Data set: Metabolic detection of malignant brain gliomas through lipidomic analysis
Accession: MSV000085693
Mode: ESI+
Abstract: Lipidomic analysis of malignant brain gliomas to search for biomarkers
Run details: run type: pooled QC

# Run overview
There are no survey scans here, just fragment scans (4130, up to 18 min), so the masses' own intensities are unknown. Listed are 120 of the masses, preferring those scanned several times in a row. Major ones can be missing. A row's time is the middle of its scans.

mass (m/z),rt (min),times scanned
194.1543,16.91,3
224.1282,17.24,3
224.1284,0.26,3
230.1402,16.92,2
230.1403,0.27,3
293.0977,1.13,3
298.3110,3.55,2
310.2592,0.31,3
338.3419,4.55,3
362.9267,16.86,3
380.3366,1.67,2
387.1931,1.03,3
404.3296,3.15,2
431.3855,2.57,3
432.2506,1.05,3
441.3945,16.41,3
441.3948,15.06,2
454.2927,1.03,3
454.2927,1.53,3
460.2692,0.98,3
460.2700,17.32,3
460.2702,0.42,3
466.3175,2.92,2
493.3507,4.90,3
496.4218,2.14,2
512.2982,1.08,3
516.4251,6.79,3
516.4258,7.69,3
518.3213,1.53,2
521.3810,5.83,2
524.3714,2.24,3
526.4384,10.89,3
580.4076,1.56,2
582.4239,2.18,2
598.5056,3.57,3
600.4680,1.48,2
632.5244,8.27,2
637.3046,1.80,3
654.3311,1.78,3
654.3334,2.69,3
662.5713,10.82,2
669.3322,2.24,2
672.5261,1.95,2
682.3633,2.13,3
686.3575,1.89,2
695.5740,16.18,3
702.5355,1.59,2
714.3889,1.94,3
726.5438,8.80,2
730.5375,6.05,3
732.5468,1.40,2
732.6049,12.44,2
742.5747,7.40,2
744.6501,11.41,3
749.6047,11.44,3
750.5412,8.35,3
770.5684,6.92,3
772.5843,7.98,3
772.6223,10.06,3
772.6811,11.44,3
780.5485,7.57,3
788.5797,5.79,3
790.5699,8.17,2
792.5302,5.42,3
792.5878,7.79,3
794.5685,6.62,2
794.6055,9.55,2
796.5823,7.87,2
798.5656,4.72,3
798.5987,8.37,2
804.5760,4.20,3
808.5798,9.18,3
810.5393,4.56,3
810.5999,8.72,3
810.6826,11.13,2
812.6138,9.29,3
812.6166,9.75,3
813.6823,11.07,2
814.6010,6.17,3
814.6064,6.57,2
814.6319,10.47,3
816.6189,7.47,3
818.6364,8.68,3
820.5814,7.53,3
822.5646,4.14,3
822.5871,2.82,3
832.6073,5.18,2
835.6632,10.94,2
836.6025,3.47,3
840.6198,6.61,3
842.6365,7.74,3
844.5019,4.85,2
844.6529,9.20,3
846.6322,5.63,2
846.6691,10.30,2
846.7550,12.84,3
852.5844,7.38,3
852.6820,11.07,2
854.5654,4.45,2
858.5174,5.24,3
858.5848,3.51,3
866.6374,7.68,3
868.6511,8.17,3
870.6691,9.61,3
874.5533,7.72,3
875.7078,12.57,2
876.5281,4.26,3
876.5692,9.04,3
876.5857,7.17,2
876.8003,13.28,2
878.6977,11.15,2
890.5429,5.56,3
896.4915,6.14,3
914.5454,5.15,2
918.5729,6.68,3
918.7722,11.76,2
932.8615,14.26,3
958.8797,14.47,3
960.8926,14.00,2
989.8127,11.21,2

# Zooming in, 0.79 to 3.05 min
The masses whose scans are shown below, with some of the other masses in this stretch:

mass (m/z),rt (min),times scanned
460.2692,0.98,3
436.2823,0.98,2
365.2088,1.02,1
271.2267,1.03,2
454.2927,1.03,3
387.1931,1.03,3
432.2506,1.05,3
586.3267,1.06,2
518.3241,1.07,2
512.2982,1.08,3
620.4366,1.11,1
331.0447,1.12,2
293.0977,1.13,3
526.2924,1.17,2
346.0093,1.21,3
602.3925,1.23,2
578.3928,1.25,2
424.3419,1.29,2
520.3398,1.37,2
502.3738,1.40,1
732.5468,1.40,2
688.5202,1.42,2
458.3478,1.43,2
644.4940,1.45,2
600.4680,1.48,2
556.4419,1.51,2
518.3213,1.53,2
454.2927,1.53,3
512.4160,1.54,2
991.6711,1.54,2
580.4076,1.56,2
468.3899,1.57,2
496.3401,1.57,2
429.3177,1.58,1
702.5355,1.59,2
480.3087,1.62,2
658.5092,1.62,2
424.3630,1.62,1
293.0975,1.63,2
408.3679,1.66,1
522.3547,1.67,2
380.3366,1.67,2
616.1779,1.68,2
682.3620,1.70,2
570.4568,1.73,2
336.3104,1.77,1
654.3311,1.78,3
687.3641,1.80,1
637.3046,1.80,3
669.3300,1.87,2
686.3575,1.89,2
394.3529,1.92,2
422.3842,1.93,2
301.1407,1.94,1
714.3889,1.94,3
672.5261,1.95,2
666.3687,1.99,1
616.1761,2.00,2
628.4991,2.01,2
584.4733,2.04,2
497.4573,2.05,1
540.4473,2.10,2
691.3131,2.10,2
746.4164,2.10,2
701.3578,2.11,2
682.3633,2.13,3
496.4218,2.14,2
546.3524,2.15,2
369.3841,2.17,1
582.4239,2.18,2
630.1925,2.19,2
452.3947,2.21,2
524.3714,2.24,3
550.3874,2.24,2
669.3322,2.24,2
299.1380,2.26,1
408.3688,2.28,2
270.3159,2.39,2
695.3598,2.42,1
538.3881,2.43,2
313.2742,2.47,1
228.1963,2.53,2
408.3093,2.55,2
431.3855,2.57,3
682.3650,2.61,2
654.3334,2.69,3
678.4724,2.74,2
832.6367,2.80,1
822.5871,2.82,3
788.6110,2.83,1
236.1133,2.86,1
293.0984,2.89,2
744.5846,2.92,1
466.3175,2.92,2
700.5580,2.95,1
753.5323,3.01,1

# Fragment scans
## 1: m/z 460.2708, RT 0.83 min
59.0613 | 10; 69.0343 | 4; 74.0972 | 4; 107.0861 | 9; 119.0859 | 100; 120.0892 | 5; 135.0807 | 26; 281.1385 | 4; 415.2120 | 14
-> Small ions: 119.0859 C9H11+, 107.0861 C8H11+, 59.0613 C2H7N2+. No formula scored well. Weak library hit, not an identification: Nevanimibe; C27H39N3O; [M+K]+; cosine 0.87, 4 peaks.

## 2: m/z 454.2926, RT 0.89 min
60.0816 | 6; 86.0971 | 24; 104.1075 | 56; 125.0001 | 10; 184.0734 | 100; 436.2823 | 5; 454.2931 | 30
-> Lipid: LPC 13:0 (C21H44NO7P, [M+H]+).
Peak formulas, by exact mass: 60.0816 C3H10N+; 86.0971 C5H12N+; 104.1075 C5H14NO+; 125.0001 C2H6O4P+; 184.0734 C5H15NO4P+; 436.2823 C21H43NO6P+ (H2O lost); 454.2931 C21H45NO7P+ (precursor)

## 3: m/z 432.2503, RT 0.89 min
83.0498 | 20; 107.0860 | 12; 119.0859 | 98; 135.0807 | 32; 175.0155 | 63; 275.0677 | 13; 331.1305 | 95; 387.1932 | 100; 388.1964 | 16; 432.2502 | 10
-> Ion formula probably C21H36NO8+. What was isolated is the M+2 isotope of that ion.

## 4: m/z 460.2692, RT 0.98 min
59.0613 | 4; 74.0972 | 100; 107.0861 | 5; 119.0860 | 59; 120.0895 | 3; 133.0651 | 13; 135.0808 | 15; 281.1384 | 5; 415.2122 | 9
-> Formula candidates: C26H38NO6+, score 0.67. Under C26H38NO6+: fragment formulas: 415.2122 C24H31O6+, 281.1384 C15H21O5+, 135.0808 C9H11O+, 133.0651 C9H9O+, 119.0860 C9H11+, 107.0861 C8H11+, 74.0972 C4H12N+. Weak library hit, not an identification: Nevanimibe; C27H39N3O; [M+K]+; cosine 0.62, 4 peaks.

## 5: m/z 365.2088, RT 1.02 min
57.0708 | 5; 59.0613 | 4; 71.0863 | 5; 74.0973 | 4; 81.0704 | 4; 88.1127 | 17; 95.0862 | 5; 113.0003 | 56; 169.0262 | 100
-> Ion formula probably C17H34O6P+. Another ion of the same compound would help confirm this. Confidence 0.87.
Peak formulas, by exact mass: 57.0708 C4H9+; 71.0863 C5H11+; 95.0862 C7H11+; 113.0003 CH6O4P+; 169.0262 C4H10O5P+

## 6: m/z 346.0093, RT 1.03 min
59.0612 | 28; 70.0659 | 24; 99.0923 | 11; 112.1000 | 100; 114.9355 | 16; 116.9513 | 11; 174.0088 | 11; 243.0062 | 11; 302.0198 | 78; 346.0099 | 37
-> Likely iron adduct ion: FeC10H14N2O8+. Confidence 0.56.

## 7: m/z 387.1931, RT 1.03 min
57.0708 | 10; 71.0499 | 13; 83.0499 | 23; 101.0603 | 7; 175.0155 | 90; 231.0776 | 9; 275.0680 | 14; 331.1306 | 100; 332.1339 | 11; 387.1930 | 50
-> Ion formula probably C21H27N2O5+. Confidence 0.75.
Peak formulas, by exact mass: 57.0708 C4H9+; 71.0499 C4H7O+; 83.0499 C5H7O+; 101.0603 C5H9O2+; 231.0776 C12H11N2O3+; 275.0680 C13H11N2O5+; 331.1306 C17H19N2O5+ (C4H8 lost); 387.1930 C21H27N2O5+ (precursor)

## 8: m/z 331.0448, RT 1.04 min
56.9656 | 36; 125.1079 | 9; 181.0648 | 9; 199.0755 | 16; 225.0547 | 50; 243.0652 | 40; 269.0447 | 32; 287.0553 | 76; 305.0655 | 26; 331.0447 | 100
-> Precursor loses CO2 to 287.0553. Small ions: 125.1079 C7H13N2+. No formula scored well. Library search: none.

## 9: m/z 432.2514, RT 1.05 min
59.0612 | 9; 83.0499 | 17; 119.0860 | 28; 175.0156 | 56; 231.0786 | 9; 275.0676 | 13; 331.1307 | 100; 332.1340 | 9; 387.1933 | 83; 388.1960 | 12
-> Small ions: 119.0860 C9H11+, 83.0499 C5H7O+, 59.0612 C2H7N2+. Formula candidates: C21H39NO6P+, score 0.20. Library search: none.

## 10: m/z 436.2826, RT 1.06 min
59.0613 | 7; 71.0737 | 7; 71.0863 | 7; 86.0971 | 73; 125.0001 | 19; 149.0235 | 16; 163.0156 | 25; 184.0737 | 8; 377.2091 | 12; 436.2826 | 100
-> Appears at about the same time as scan 2, and together they fit one molecule, C21H44NO7P, as [M+H]+ there and [M+H-H2O]+ here. So this ion is probably C21H43NO6P+.
Peak formulas, by exact mass: 71.0863 C5H11+; 86.0971 C5H12N+; 125.0001 C2H6O4P+; 149.0235 C8H5O3+; 163.0156 C5H8O4P+; 184.0737 C5H15NO4P+; 377.2091 C18H34O6P+ (C3H9N lost); 436.2826 C21H43NO6P+ (precursor)

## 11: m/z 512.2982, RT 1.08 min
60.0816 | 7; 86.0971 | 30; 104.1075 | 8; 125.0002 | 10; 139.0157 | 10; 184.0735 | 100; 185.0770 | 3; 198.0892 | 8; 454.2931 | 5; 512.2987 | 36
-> Tentatively the lipid PC 15:0;O (C23H46NO9P, [M+H]+). Confidence 0.68.
Peak formulas, by exact mass: 60.0816 C3H10N+; 86.0971 C5H12N+; 104.1075 C5H14NO+; 125.0002 C2H6O4P+; 139.0157 C3H8O4P+; 184.0735 C5H15NO4P+; 198.0892 C6H17NO4P+; 454.2931 C21H45NO7P+ (C2H2O2 lost); 512.2987 C23H47NO9P+ (precursor)

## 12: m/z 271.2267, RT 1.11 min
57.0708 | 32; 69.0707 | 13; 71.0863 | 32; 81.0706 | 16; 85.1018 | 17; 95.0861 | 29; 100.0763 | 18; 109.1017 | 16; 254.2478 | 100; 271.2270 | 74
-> Composition C16H31O3+; not identified further. Confidence 0.99.
Peak formulas, by exact mass: 57.0708 C4H9+; 69.0707 C5H9+; 71.0863 C5H11+; 81.0706 C6H9+; 85.1018 C6H13+; 95.0861 C7H11+; 109.1017 C8H13+; 271.2270 C16H31O3+ (precursor)

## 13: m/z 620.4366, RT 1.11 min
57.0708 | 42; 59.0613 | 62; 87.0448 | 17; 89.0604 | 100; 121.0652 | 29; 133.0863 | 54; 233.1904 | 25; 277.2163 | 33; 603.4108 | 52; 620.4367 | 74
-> C32H62NO10+; most likely C32H58O10 as [M+NH4]+. No structure assigned. Confidence 0.95.
Peak formulas, by exact mass: 57.0708 C4H9+; 87.0448 C4H7O2+; 89.0604 C4H9O2+; 121.0652 C8H9O+; 133.0863 C6H13O3+; 233.1904 C16H25O+; 277.2163 C18H29O2+; 603.4108 C32H59O10+ (NH3 lost); 620.4367 C32H62NO10+ (precursor)

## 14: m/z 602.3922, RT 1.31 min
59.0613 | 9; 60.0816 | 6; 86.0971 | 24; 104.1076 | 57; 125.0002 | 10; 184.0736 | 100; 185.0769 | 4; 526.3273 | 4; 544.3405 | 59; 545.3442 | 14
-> Small ions: 104.1076 C5H14NO+, 86.0971 C5H12N+, 60.0816 C3H10N+, 59.0613 C2H7N2+. No formula scored well. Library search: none.

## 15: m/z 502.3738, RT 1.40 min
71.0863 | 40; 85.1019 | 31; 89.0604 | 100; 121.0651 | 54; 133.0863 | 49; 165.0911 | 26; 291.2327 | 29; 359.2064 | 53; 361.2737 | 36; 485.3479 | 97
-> C27H52NO7+; most likely C27H48O7 as [M+NH4]+. No structure assigned. Confidence 0.95.
Structure candidates for C27H48O7 [M+NH4]+, most likely first: CCCCCCC(C)(C)c1ccc(OCCOCCOCCOCCOCCOCCO)cc1, p=21%; CCCCCCCCCc1ccc(OCCOCCOCCOCCOCCOCCO)cc1, p=14%; none of these, p=65%
Peak formulas, by exact mass: 71.0863 C5H11+; 85.1019 C6H13+; 121.0651 C8H9O+; 165.0911 C10H13O2+; 359.2064 C18H31O7+; 485.3479 C27H49O7+ (NH3 lost)

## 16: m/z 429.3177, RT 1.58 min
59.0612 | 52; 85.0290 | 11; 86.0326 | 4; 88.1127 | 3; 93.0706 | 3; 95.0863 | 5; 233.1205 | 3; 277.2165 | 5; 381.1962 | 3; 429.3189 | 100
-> Small ions: 95.0863 C7H11+, 93.0706 C7H9+, 88.1127 C5H14N+, 85.0290 C4H5O2+, 59.0612 C2H7N2+. No formula scored well. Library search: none.

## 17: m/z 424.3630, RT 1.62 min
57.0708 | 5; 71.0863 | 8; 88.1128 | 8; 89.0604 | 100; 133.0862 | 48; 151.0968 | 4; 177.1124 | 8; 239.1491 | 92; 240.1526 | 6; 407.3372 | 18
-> [M+NH4]+ of C22H46O6; probably Laureth-5, CCCCCCCCCCCCOCCOCCOCCOCCOCCO or a near isomer. Confidence 0.77.
Structure candidates for C22H46O6 [M+NH4]+, most likely first: Laureth-5, CCCCCCCCCCCCOCCOCCOCCOCCOCCO, p=48%; CCCCCCCCCCC(C)OCCOCCOCCOCCOCCO, p=17%; CCCCCCCCCC(CC)OCCOCCOCCOCCOCCO, p=9%; CCCCCCCC(CCCC)OCCOCCOCCOCCOCCO, p=4%; none of these, p=22%
Peak formulas, by exact mass: 57.0708 C4H9+; 71.0863 C5H11+; 151.0968 C6H15O4+; 239.1491 C10H23O6+; 407.3372 C22H47O6+ (NH3 lost)

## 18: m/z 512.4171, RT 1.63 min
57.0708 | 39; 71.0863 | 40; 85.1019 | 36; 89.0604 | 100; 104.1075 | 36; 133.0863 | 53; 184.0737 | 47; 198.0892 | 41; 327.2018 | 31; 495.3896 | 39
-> Small ions: 104.1075 C5H14NO+, 89.0604 C4H9O2+, 85.1019 C6H13+, 71.0863 C5H11+, 57.0708 C4H9+. No formula scored well. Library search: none.

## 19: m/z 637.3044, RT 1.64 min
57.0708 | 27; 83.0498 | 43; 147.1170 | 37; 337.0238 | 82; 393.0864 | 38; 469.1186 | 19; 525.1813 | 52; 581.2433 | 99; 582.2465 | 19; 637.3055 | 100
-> Ion formula probably C33H51O8P2+. Confidence 0.66.
Peak formulas, by exact mass: 57.0708 C4H9+; 83.0498 C5H7O+; 147.1170 C11H15+; 393.0864 C15H23O8P2+; 469.1186 C21H27O8P2+; 525.1813 C25H35O8P2+; 581.2433 C29H43O8P2+ (C4H8 lost); 637.3055 C33H51O8P2+ (precursor)

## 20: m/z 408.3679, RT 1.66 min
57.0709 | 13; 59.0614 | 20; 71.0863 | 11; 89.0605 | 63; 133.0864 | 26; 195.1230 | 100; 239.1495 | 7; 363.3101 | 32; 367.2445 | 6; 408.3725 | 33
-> C22H50NO5+; most likely C22H46O5 as [M+NH4]+. No structure assigned. Confidence 0.80.
Structure candidates for C22H46O5 [M+NH4]+, most likely first: 2-[2-[2-(2-tetradecoxyethoxy)ethoxy]ethoxy]ethanol, CCCCCCCCCCCCCCOCCOCCOCCOCCO, p=21%; CCCCCCCCCCCCC(C)OCCOCCOCCOCCO (in silico), p=3%; none of these, p=76%
Peak formulas, by exact mass: 57.0709 C4H9+; 71.0863 C5H11+; 195.1230 C8H19O5+; 363.3101 C20H43O5+ (C2H7N lost); 408.3725 C22H50NO5+ (precursor)

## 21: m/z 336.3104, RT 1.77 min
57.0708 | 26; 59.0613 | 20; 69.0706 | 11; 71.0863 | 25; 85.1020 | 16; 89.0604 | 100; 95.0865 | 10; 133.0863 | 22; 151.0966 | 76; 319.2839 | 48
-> [M+NH4]+ of C18H38O4; probably Triethylene Glycol Monododecyl Ether, CCCCCCCCCCCCOCCOCCOCCO or a near isomer. Confidence 0.78.
Peak formulas, by exact mass: 57.0708 C4H9+; 69.0706 C5H9+; 71.0863 C5H11+; 85.1020 C6H13+; 95.0865 C7H11+; 151.0966 C6H15O4+; 319.2839 C18H39O4+ (NH3 lost)

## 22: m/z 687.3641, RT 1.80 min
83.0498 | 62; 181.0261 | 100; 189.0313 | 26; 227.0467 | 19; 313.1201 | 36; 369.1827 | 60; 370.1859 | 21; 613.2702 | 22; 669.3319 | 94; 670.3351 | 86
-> Ion formula probably C34H58NO9P2+. What was isolated is the M+1 isotope of that ion. Confidence 0.68.

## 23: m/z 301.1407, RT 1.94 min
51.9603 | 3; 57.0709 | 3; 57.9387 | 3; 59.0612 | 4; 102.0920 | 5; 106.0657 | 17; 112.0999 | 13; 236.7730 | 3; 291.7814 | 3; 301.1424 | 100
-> Small ions: 106.0657 C7H8N+, 59.0612 C2H7N2+, 57.0709 C4H9+. Formula candidates: C14H17N6O2+, score 0.10. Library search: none.

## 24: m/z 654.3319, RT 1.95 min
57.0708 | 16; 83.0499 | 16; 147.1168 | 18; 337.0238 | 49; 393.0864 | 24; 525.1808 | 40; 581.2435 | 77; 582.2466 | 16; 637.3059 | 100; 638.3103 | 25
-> Tentatively CC(C)(C)c1ccc(OP2(=O)OCC3(CO2)COP(=O)(Oc2ccc(C(C)(C)C)cc2C(C)(C)C)OC3)c(C(C)(C)C)c1 (C33H50O8P2, [M+NH4]+). Confidence 0.64.
Structure candidates for C33H50O8P2 [M+NH4]+, most likely first: CC(C)(C)c1ccc(OP2(=O)OCC3(CO2)COP(=O)(Oc2ccc(C(C)(C)C)cc2C(C)(C)C)OC3)c(C(C)(C)C)c1, p=64%; none of these, p=36%
Peak formulas, by exact mass: 57.0708 C4H9+; 83.0499 C5H7O+; 147.1168 C11H15+; 393.0864 C15H23O8P2+; 525.1808 C25H35O8P2+; 581.2435 C29H43O8P2+ (C4H11N lost); 637.3059 C33H51O8P2+ (NH3 lost)

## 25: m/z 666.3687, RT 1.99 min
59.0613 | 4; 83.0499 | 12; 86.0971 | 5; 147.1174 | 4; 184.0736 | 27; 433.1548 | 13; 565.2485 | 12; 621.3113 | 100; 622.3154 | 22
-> Precursor loses C2H7N to 621.3113. Small ions: 83.0499 C5H7O+. No formula scored well. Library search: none.

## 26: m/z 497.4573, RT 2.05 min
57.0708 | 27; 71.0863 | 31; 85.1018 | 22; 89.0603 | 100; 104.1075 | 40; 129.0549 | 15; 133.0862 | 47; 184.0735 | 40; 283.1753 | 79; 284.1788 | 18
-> Small ions: 104.1075 C5H14NO+, 89.0603 C4H9O2+, 85.1018 C6H13+, 71.0863 C5H11+, 57.0708 C4H9+. No formula scored well. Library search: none.

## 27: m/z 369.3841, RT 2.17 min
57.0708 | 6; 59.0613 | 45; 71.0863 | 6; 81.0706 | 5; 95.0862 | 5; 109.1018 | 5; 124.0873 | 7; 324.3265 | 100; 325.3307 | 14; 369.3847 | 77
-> [M+H]+ of C23H48N2O; probably Stearamidopropyl dimethylamine, CCCCCCCCCCCCCCCCCC(=O)NCCCN(C)C or a near isomer. Confidence 0.73. Likely class: Fatty Acyls.
Peak formulas, by exact mass: 57.0708 C4H9+; 59.0613 C2H7N2+; 71.0863 C5H11+; 81.0706 C6H9+; 95.0862 C7H11+; 109.1018 C8H13+; 324.3265 C21H42NO+ (C2H7N lost); 369.3847 C23H49N2O+ (precursor)

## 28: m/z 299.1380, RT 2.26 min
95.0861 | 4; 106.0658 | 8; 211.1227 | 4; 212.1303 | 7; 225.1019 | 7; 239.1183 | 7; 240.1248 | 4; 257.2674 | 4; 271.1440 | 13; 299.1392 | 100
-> C17H19N2O3+; most likely C17H18N2O3 as [M+H]+. No structure assigned. This scan alone may not settle the call. Confidence 0.70.
Peak formulas, by exact mass: 95.0861 C7H11+; 106.0658 C7H8N+; 211.1227 C14H15N2+ (C3H4O3 lost); 225.1019 C14H13N2O+ (C3H6O2 lost); 239.1183 C15H15N2O+ (C2H4O2 lost); 271.1440 C16H19N2O2+ (CO lost); 299.1392 C17H19N2O3+ (precursor)

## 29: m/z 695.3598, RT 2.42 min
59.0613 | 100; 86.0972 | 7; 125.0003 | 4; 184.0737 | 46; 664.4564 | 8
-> Small ions: 86.0972 C5H12N+, 59.0613 C2H7N2+. No formula scored well. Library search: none.

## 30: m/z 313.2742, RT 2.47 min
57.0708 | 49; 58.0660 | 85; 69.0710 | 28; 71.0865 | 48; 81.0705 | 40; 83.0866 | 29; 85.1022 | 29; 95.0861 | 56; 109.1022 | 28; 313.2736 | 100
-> Composition C19H37O3+; not identified further. Confidence 1.00. Likely class: Glycerolipids.
Peak formulas, by exact mass: 57.0708 C4H9+; 69.0710 C5H9+; 71.0865 C5H11+; 81.0705 C6H9+; 83.0866 C6H11+; 85.1022 C6H13+; 95.0861 C7H11+; 109.1022 C8H13+; 313.2736 C19H37O3+ (precursor)

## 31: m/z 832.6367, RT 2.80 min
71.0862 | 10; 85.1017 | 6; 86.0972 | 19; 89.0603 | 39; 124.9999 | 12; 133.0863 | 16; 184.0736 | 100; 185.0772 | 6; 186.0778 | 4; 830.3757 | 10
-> Small ions: 89.0603 C4H9O2+, 86.0972 C5H12N+, 85.1017 C6H13+, 71.0862 C5H11+. No formula scored well. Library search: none.

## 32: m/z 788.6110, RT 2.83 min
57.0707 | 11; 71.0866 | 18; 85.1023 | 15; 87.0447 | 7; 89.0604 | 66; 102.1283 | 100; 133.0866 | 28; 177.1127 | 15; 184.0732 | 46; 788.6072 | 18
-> Small ions: 102.1283 C6H16N+, 89.0604 C4H9O2+, 87.0447 C4H7O2+, 85.1023 C6H13+, 71.0866 C5H11+, 57.0707 C4H9+. No formula scored well. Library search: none.

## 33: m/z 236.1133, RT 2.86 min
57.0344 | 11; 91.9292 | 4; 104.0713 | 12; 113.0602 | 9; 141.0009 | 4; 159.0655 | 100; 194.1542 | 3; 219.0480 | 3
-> [M+NH4]+ of C9H14O6; probably triacetin, CC(=O)OCC(COC(C)=O)OC(C)=O or a near isomer. Confidence 0.83.
Structure candidates for C9H14O6 [M+NH4]+, most likely first: triacetin, CC(=O)OCC(COC(C)=O)OC(C)=O, p=42%; 1,1-diacetyloxypropan-2-yl acetate, CC(=O)OC(C)C(OC(C)=O)OC(C)=O, p=4%; none of these, p=54%
Peak formulas, by exact mass: 57.0344 C3H5O+; 113.0602 C6H9O2+; 159.0655 C7H11O4+ (C2H7NO2 lost)

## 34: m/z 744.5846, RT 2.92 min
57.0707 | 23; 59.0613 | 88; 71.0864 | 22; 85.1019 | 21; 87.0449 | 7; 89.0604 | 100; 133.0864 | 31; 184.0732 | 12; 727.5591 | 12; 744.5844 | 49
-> Precursor loses NH3 to 727.5591. Small ions: 89.0604 C4H9O2+, 87.0449 C4H7O2+, 85.1019 C6H13+, 71.0864 C5H11+, 59.0613 C2H7N2+, 57.0707 C4H9+. No formula scored well. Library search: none.

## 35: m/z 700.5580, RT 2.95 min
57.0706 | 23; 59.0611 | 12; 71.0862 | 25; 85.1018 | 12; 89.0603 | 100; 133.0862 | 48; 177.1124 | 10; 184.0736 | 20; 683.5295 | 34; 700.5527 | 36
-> [M+NH4]+ of C36H74O11; a weak lead is CCCCCCCCCCCCCCCCOCCOCCOCCOCCOCCOCCOCCOCCOCCOCCO or something close to it. Confidence 0.51.
Peak formulas, by exact mass: 57.0706 C4H9+; 71.0862 C5H11+; 85.1018 C6H13+; 89.0603 C4H9O2+; 133.0862 C6H13O3+; 177.1124 C8H17O4+; 683.5295 C36H75O11+ (NH3 lost); 700.5527 C36H78NO11+ (precursor)

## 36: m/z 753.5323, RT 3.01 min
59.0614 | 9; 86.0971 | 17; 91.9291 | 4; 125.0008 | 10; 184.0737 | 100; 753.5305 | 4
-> Small ions: 86.0971 C5H12N+, 59.0614 C2H7N2+. No formula scored well. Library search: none.

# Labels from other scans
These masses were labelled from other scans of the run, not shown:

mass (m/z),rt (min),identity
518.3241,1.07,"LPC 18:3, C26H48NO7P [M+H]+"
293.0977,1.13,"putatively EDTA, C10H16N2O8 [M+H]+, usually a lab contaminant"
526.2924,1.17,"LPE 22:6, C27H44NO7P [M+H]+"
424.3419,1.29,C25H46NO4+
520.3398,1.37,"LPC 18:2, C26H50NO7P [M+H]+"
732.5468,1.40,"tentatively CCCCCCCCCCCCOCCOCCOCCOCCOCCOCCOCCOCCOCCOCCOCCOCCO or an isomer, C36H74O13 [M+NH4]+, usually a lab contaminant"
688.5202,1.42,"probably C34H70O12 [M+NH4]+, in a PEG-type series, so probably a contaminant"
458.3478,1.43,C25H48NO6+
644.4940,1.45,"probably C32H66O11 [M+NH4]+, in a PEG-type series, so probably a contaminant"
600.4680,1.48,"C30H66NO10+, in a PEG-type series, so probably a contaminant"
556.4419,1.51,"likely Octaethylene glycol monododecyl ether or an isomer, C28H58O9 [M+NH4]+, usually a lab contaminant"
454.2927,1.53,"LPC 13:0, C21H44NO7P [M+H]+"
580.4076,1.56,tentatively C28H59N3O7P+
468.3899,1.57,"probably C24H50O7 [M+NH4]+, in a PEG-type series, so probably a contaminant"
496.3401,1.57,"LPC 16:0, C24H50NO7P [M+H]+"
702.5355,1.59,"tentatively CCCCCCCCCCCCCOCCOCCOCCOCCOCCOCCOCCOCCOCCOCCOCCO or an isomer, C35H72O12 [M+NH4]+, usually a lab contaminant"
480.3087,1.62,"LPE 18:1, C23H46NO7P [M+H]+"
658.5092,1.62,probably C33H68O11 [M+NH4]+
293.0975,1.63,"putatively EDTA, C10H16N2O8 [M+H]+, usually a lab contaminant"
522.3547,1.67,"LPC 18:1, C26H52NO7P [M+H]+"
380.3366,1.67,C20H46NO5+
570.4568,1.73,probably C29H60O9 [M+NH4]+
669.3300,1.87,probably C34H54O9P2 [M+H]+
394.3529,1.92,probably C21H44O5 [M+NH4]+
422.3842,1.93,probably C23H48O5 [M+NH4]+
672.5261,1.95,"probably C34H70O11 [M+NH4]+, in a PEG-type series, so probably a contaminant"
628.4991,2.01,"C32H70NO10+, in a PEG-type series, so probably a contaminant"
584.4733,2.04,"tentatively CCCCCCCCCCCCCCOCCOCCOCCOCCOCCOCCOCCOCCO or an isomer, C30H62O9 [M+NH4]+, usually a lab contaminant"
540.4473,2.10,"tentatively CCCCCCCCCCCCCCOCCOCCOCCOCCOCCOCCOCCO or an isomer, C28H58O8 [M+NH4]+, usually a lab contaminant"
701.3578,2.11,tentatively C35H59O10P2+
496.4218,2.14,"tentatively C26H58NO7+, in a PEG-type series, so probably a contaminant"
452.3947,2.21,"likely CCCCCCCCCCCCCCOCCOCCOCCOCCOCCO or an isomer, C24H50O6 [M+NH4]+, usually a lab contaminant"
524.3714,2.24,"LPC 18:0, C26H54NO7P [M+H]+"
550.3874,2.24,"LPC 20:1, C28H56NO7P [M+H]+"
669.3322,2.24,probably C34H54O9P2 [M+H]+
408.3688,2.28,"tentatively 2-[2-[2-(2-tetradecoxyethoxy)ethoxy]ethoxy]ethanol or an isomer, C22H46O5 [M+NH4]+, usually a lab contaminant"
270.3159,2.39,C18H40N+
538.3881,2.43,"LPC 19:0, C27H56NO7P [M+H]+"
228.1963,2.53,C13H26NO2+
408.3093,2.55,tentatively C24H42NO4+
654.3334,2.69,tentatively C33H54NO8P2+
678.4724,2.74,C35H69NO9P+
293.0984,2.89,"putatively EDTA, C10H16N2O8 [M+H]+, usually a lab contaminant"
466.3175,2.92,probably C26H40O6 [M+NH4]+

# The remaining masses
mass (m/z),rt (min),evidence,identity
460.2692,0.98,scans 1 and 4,unknown
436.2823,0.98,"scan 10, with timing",probably [M+H-H2O]+ of the molecule that gives 454.2927 (LPC 13:0)
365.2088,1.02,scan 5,tentatively C17H34O6P+
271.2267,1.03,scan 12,C16H31O3+
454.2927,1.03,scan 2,"LPC 13:0, C21H44NO7P [M+H]+"
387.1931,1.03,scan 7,tentatively C21H27N2O5+
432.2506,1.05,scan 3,perhaps an isotope peak of C21H36NO8+
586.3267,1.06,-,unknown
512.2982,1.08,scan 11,"tentatively PC 15:0;O, C23H46NO9P [M+H]+"
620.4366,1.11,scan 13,"probably C32H58O10 [M+NH4]+, in a PEG-type series, so probably a contaminant"
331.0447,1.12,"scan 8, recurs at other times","unknown (perhaps background, or a peak's tail)"
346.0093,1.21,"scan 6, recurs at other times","probably an iron adduct ion (perhaps background, or a peak's tail)"
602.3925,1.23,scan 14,unknown
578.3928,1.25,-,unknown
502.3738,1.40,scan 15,probably C27H48O7 [M+NH4]+
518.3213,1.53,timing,probably [M+Na]+ of the molecule that gives 496.3401 (LPC 16:0)
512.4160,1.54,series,"probably an ethoxylated polymer, one of a series with steps of C2H4O"
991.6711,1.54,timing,probably [2M+H]+ of the molecule that gives 496.3401 (LPC 16:0)
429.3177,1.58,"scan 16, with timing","probably [M+Na]+ of the molecule that gives 424.3630 (likely Laureth-5 or an isomer), usually a lab contaminant"
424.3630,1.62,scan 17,"likely Laureth-5 or an isomer, C22H46O6 [M+NH4]+, usually a lab contaminant"
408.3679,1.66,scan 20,"probably C22H46O5 [M+NH4]+, in a PEG-type series, so probably a contaminant"
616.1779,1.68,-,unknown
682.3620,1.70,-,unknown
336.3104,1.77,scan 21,"likely Triethylene Glycol Monododecyl Ether or an isomer, C18H38O4 [M+NH4]+, usually a lab contaminant"
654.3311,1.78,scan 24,"tentatively CC(C)(C)c1ccc(OP2(=O)OCC3(CO2)COP(=O)(Oc2ccc(C(C)(C)C)cc2C(C)(C)C)OC3)c(C(C)(C)C)c1, C33H50O8P2 [M+NH4]+, usually a lab contaminant"
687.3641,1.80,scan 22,perhaps an isotope peak of C34H58NO9P2+
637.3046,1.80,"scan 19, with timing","probably [M+H]+ of the molecule that gives 654.3311 (C33H50O8P2), usually a lab contaminant"
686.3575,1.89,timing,probably [M+NH4]+ of the molecule that gives 669.3300 (C34H54O9P2)
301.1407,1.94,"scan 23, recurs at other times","unknown (perhaps background, or a peak's tail)"
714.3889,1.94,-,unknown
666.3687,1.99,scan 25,unknown
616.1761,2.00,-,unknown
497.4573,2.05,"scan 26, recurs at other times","unknown (perhaps background, or a peak's tail)"
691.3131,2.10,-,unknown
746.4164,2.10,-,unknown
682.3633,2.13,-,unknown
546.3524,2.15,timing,probably [M+Na]+ of the molecule that gives 524.3714 (LPC 18:0)
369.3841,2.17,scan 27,"likely Stearamidopropyl dimethylamine or an isomer, C23H48N2O [M+H]+, usually a lab contaminant"
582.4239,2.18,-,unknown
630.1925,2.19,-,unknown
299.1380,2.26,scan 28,probably C17H18N2O3 [M+H]+
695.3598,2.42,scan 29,unknown
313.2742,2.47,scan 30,C19H37O3+
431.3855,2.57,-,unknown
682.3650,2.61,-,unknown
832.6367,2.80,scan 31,unknown
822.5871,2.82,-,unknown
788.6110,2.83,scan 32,unknown
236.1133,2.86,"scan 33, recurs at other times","likely triacetin or an isomer, C9H14O6 [M+NH4]+ (perhaps background, or a peak's tail)"
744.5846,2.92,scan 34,unknown
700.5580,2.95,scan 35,"tentatively CCCCCCCCCCCCCCCCOCCOCCOCCOCCOCCOCCOCCOCCOCCOCCO or an isomer, C36H74O11 [M+NH4]+, usually a lab contaminant"
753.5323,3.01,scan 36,unknown

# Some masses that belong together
- At 1.03 min, 2 masses probably come from one molecule, LPC 13:0 (C21H44NO7P): 454.2927 [M+H]+ and 436.2823 [M+H-H2O]+.
- At 1.57 min, 3 masses probably come from one molecule, LPC 16:0 (C24H50NO7P): 496.3401 [M+H]+, 518.3213 [M+Na]+ and 991.6711 [2M+H]+.
- At 1.62 min, 2 masses probably come from one molecule, likely Laureth-5 or an isomer (C22H46O6), usually a lab contaminant: 424.3630 [M+NH4]+ and 429.3177 [M+Na]+.
- At 1.78 min, 2 masses probably come from one molecule, tentatively CC(C)(C)c1ccc(OP2(=O)OCC3(CO2)COP(=O)(Oc2ccc(C(C)(C)C)cc2C(C)(C)C)OC3)c(C(C)(C)C)c1 (C33H50O8P2), usually a lab contaminant: 654.3311 [M+NH4]+ and 637.3046 [M+H]+.
- At 1.87 min, 2 masses probably come from one molecule, C34H54O9P2: 669.3300 [M+H]+ and 686.3575 [M+NH4]+.
- At 2.24 min, 2 masses probably come from one molecule, LPC 18:0 (C26H54NO7P): 524.3714 [M+H]+ and 546.3524 [M+Na]+.